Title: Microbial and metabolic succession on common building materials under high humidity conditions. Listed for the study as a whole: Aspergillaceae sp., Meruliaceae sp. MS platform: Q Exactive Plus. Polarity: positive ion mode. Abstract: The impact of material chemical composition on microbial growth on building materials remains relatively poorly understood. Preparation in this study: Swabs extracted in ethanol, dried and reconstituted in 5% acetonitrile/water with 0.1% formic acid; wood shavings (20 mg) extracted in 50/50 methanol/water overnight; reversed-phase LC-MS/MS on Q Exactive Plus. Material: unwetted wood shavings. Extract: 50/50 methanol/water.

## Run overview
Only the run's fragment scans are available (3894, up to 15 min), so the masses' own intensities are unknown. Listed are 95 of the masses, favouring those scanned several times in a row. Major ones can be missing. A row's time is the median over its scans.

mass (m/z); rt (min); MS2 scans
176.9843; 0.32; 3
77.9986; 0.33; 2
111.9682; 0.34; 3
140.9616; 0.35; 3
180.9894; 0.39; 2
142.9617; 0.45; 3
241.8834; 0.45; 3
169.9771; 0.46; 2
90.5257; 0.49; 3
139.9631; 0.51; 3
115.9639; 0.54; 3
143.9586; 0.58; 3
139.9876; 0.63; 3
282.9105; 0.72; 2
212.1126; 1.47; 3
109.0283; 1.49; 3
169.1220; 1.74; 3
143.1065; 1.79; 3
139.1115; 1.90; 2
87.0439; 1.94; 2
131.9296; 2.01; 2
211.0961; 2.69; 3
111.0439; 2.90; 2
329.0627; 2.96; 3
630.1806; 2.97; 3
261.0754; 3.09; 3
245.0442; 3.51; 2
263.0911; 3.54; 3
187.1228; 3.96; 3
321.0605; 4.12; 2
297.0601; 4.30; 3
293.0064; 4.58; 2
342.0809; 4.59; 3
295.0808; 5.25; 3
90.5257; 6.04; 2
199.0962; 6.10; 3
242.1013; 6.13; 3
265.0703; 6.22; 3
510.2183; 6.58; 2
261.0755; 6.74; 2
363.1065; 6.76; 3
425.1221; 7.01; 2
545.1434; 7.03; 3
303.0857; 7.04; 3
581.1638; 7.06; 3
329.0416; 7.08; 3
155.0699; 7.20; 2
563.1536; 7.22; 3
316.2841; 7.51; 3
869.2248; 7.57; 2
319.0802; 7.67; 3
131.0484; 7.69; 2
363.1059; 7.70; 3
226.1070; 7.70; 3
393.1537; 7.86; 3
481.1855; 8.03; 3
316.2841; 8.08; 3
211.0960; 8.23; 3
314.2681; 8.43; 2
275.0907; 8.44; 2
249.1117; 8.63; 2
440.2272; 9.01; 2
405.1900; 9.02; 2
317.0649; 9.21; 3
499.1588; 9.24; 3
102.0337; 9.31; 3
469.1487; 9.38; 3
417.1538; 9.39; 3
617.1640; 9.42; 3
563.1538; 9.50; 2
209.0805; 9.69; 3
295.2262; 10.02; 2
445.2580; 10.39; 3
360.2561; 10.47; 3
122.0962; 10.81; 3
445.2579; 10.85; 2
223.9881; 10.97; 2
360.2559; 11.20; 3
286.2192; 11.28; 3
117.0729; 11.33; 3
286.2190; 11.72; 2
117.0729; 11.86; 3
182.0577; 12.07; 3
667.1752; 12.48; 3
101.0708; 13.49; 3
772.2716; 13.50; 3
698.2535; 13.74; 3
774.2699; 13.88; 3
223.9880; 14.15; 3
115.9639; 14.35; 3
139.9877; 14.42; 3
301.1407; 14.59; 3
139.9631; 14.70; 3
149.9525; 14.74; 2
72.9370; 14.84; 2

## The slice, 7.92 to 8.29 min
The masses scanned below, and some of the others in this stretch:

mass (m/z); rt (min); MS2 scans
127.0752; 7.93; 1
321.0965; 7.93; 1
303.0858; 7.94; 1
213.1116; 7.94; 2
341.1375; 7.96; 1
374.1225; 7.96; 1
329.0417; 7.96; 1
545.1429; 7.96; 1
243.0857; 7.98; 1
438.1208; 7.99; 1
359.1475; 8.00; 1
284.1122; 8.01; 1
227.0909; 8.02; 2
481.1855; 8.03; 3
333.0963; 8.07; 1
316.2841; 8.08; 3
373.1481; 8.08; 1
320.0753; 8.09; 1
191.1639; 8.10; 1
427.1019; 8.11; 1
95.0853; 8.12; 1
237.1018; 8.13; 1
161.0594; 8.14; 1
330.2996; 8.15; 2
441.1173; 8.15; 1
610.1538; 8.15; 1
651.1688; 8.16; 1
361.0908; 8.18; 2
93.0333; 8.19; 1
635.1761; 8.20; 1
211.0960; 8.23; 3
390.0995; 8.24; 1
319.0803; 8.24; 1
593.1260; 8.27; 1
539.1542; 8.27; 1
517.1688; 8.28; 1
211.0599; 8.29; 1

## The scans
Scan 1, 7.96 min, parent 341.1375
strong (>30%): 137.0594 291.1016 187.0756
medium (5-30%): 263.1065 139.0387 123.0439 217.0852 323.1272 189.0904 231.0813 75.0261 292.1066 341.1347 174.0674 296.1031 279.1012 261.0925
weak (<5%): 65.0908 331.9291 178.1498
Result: Ion formula C20H21O5+; adduct and structure open. Likely class: Furanoid lignans.
Peak formulas, by exact mass: 341.1347 precursor; 323.1272 C20H19O4+; 291.1016 C19H15O3+; 279.1012 C18H15O3+; 263.1065 C18H15O2+; 217.0852 C13H13O3+; 189.0904 C12H13O2+; 187.0756 C12H11O2+; 139.0387 C7H7O3+; 137.0594 C8H9O2+; 123.0439 C7H7O2+

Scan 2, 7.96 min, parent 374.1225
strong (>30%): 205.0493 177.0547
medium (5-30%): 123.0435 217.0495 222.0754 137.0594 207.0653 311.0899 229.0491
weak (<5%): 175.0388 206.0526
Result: Ion formula C19H20NO7+; adduct and structure open. Likely class: Flavonoids.
Structure candidates for C19H19NO7 [M+H]+, most likely first: 6-(2-Pyrrolidinone-5-yl)-(-)-epicatechin, O=C1CCC(c2c(O)cc3c(c2O)CC(O)C(c2ccc(O)c(O)c2)O3)N1, p=15%; 8-(2-Pyrrolidinone-5-yl)-(-)-epicatechin, O=C1CCC(c2c(O)cc(O)c3c2OC(c2ccc(O)c(O)c2)C(O)C3)N1, p=11%; something else, p=74%
Peak formulas, by exact mass: 311.0899 C18H15O5+; 229.0491 C13H9O4+; 222.0754 C11H12NO4+; 217.0495 C12H9O4+; 207.0653 C11H11O4+; 205.0493 C11H9O4+; 177.0547 C10H9O3+; 175.0388 C10H7O3+; 137.0594 C8H9O2+; 123.0435 C7H7O2+

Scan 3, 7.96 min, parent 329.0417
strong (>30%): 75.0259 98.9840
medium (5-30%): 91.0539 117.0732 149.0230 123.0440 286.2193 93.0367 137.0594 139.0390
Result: Ion formula probably C15H14KO6+. This ion alone may not settle the call.

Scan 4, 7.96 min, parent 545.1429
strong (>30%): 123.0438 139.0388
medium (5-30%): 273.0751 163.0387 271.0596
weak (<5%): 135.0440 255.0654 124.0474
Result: Ion formula C30H25O10+; adduct and structure open. Likely class: Flavonoids.
Peak formulas, by exact mass: 273.0751 C15H13O5+; 271.0596 C15H11O5+; 255.0654 C15H11O4+; 163.0387 C9H7O3+; 139.0388 C7H7O3+; 135.0440 C8H7O2+; 123.0438 C7H7O2+

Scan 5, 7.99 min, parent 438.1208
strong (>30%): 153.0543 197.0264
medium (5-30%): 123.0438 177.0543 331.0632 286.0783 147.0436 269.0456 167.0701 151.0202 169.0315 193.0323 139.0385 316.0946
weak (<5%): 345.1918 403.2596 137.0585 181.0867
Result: Small ions: 153.0543 C8H9O3+, 139.0385 C7H7O3+, 123.0438 C7H7O2+.

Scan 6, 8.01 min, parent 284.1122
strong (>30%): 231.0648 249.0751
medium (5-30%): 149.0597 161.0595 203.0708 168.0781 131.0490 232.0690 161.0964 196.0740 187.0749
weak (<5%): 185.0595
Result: Ion formula probably C13H18NO6+.
Peak formulas, by exact mass: 249.0751 C13H13O5+; 231.0648 C13H11O4+; 203.0708 C12H11O3+; 187.0749 C12H11O2+; 185.0595 C12H9O2+; 168.0781 C9H12O3+•; 161.0964 C11H13O+; 161.0595 C10H9O2+; 149.0597 C9H9O2+; 131.0490 C9H7O+

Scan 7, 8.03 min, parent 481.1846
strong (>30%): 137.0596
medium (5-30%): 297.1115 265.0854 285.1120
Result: Ion formula probably C27H29O8+.
Peak formulas, by exact mass: 297.1115 C18H17O4+; 285.1120 C17H17O4+; 265.0854 C17H13O3+; 137.0596 C8H9O2+

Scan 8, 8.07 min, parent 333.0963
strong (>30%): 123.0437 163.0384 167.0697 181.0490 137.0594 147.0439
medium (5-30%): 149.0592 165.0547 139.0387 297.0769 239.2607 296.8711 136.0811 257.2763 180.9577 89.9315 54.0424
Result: Ion C17H17O7+, likely [M+H]+ of C17H16O7; structure open. Likely class: Flavonoids.
Peak formulas, by exact mass: 181.0490 C9H9O4+; 167.0697 C9H11O3+; 165.0547 C9H9O3+; 163.0384 C9H7O3+; 149.0592 C9H9O2+; 147.0439 C9H7O2+; 139.0387 C7H7O3+; 137.0594 C8H9O2+; 123.0437 C7H7O2+

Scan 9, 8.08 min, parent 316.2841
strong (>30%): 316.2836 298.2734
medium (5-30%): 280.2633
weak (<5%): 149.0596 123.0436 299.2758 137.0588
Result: Ion C18H38NO3+, likely [M+H]+ of C18H37NO3; structure open.
Peak formulas, by exact mass: 316.2836 precursor; 298.2734 C18H36NO2+; 280.2633 C18H34NO+

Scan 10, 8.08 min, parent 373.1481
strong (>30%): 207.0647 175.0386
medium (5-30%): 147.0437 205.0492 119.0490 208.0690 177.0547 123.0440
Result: Tentatively COc1cc(C=CC(=O)OCC(O)COCC(O)CO)cc(OC)c1O or a related isomer (C17H24O9, [M+H]+). Likely class: Cinnamic acids and derivatives.
Structure candidates for C17H24O9 [M+H]+, most likely first: COc1cc(C=CC(=O)OCC(O)COCC(O)CO)cc(OC)c1O, p=5%; COc1cc(C=CC(=O)OCC(O)COC(CO)CO)cc(OC)c1O, p=5%; something else, p=90%
Peak formulas, by exact mass: 207.0647 C11H11O4+; 205.0492 C11H9O4+; 177.0547 C10H9O3+; 175.0386 C10H7O3+; 147.0437 C9H7O2+; 123.0440 C7H7O2+; 119.0490 C8H7O+

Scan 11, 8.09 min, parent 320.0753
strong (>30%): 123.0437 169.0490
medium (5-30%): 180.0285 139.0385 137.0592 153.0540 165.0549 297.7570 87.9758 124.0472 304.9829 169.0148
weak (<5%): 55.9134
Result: Ranked ion formulas (unconfirmed): C15H14NO7+, score 0.71. If C15H14NO7+: fragments: 180.0285 C8H6NO4+, 169.0490 C8H9O4+, 165.0549 C9H9O3+, 153.0540 C8H9O3+, 139.0385 C7H7O3+, 137.0592 C8H9O2+, 123.0437 C7H7O2+.

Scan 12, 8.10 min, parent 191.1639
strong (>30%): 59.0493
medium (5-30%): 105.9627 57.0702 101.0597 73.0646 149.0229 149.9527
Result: Ion C10H23O3+, likely [M+H]+ of C10H22O3; structure open. Likely class: Organooxygen compounds.
Structure candidates for C10H22O3 [M+H]+, most likely first: 1-(1-butoxypropan-2-yloxy)propan-2-ol, CCCCOCC(C)OCC(C)O, p=20%; 2-(2-butoxypropoxy)propan-1-ol, CCCCOC(C)COC(C)CO, p=4%; something else, p=76%
Peak formulas, by exact mass: 101.0597 C5H9O2+; 73.0646 C4H9O+; 59.0493 C3H7O+; 57.0702 C4H9+

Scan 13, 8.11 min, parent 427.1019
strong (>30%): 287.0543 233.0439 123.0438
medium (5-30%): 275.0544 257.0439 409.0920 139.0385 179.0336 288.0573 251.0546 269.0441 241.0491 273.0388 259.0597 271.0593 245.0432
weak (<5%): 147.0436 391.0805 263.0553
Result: Ion formula C22H19O9+; adduct and structure open.
Peak formulas, by exact mass: 409.0920 C22H17O8+; 391.0805 C22H15O7+; 287.0543 C15H11O6+; 275.0544 C14H11O6+; 273.0388 C14H9O6+; 271.0593 C15H11O5+; 269.0441 C15H9O5+; 263.0553 C13H11O6+; 259.0597 C14H11O5+; 257.0439 C14H9O5+; 251.0546 C12H11O6+; 245.0432 C13H9O5+; 241.0491 C14H9O4+; 233.0439 C12H9O5+; 179.0336 C9H7O4+; 147.0436 C9H7O2+; 139.0385 C7H7O3+; 123.0438 C7H7O2+

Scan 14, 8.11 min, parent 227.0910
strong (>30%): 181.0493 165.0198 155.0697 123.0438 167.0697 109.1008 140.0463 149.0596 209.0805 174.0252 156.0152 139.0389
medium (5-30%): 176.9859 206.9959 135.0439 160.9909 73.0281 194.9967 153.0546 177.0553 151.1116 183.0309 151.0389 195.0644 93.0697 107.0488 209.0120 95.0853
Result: Ion C11H15O5+, likely [M+H]+ of C11H14O5; structure open.
Peak formulas, by exact mass: 209.0805 C11H13O4+; 195.0644 C10H11O4+; 181.0493 C9H9O4+; 177.0553 C10H9O3+; 167.0697 C9H11O3+; 155.0697 C8H11O3+; 153.0546 C8H9O3+; 151.0389 C8H7O3+; 149.0596 C9H9O2+; 140.0463 C7H8O3+•; 139.0389 C7H7O3+; 135.0439 C8H7O2+; 123.0438 C7H7O2+; 109.1008 C8H13+; 107.0488 C7H7O+; 95.0853 C7H11+; 93.0697 C7H9+; 73.0281 C3H5O2+

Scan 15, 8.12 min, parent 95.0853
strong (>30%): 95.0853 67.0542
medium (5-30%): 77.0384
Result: Ion formula C7H11+; adduct and structure open. May be an in-source fragment.
Peak formulas, by exact mass: 95.0853 precursor; 67.0542 C5H7+

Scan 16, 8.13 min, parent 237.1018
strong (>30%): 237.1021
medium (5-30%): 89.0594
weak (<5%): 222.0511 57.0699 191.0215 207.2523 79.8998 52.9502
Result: Small ions: 57.0699 C4H9+.

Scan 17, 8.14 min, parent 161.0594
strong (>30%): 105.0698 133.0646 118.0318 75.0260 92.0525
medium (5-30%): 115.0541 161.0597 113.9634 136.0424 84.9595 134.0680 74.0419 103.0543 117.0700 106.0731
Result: Ion formula C10H9O2+; adduct and structure open.
Peak formulas, by exact mass: 161.0597 precursor; 133.0646 C9H9O+; 117.0700 C9H9+; 115.0541 C9H7+; 105.0698 C8H9+; 103.0543 C8H7+

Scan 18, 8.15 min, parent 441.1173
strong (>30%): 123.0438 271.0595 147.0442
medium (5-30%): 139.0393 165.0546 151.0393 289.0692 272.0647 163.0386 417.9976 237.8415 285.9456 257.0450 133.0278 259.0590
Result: Ion formula C23H21O9+; adduct and structure open. Likely class: Flavonoids.
Peak formulas, by exact mass: 289.0692 C15H13O6+; 271.0595 C15H11O5+; 259.0590 C14H11O5+; 257.0450 C14H9O5+; 165.0546 C9H9O3+; 163.0386 C9H7O3+; 151.0393 C8H7O3+; 147.0442 C9H7O2+; 139.0393 C7H7O3+; 133.0278 C8H5O2+; 123.0438 C7H7O2+

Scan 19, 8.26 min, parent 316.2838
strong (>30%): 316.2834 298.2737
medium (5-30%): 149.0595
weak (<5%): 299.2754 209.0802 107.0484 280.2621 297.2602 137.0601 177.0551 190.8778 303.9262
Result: Ion formula C18H38NO3+; adduct and structure open.
Structure candidates for C18H37NO3 [M+H]+, most likely first: Prosopine, CC(O)CCCCCCCCCCC1CCC(O)C(CO)N1, p=20%; CCCCCCCCCCCCCC(O)CC(=O)NCCO (in silico), p=4%; something else, p=76%
Peak formulas, by exact mass: 316.2834 precursor; 298.2737 C18H36NO2+; 280.2621 C18H34NO+; 107.0484 C7H7O+

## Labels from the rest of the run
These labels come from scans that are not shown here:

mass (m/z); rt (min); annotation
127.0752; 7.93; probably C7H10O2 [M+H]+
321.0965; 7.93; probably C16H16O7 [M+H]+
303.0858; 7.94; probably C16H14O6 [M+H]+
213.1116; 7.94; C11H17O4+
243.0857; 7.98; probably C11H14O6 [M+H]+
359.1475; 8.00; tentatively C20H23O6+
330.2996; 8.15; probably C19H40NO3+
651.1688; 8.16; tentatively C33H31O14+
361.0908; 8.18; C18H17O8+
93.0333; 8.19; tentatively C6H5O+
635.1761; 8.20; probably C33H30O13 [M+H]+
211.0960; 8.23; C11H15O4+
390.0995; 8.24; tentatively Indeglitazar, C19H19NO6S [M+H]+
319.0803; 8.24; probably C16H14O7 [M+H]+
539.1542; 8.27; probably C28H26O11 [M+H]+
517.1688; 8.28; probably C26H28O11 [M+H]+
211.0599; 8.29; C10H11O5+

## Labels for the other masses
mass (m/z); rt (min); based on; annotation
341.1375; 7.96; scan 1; C20H21O5+
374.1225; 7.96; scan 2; C19H20NO7+
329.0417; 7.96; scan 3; tentatively C15H14KO6+
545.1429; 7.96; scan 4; C30H25O10+
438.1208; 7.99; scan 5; no label
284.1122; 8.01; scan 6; tentatively C13H18NO6+
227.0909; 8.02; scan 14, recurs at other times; probably C11H14O5 [M+H]+ (perhaps background, or a peak's tail)
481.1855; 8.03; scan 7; tentatively C27H29O8+
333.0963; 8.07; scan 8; probably C17H16O7 [M+H]+
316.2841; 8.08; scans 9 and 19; probably C18H37NO3 [M+H]+
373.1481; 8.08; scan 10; tentatively COc1cc(C=CC(=O)OCC(O)COCC(O)CO)cc(OC)c1O or an isomer, C17H24O9 [M+H]+
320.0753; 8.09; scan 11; no label
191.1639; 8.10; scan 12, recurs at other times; probably C10H22O3 [M+H]+ (perhaps background, or a peak's tail)
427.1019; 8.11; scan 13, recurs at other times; C22H19O9+ (perhaps background, or a peak's tail)
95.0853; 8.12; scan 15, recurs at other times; C7H11+ (perhaps background, or a peak's tail)
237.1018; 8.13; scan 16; no label
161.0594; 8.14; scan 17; C10H9O2+
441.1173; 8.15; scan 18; C23H21O9+
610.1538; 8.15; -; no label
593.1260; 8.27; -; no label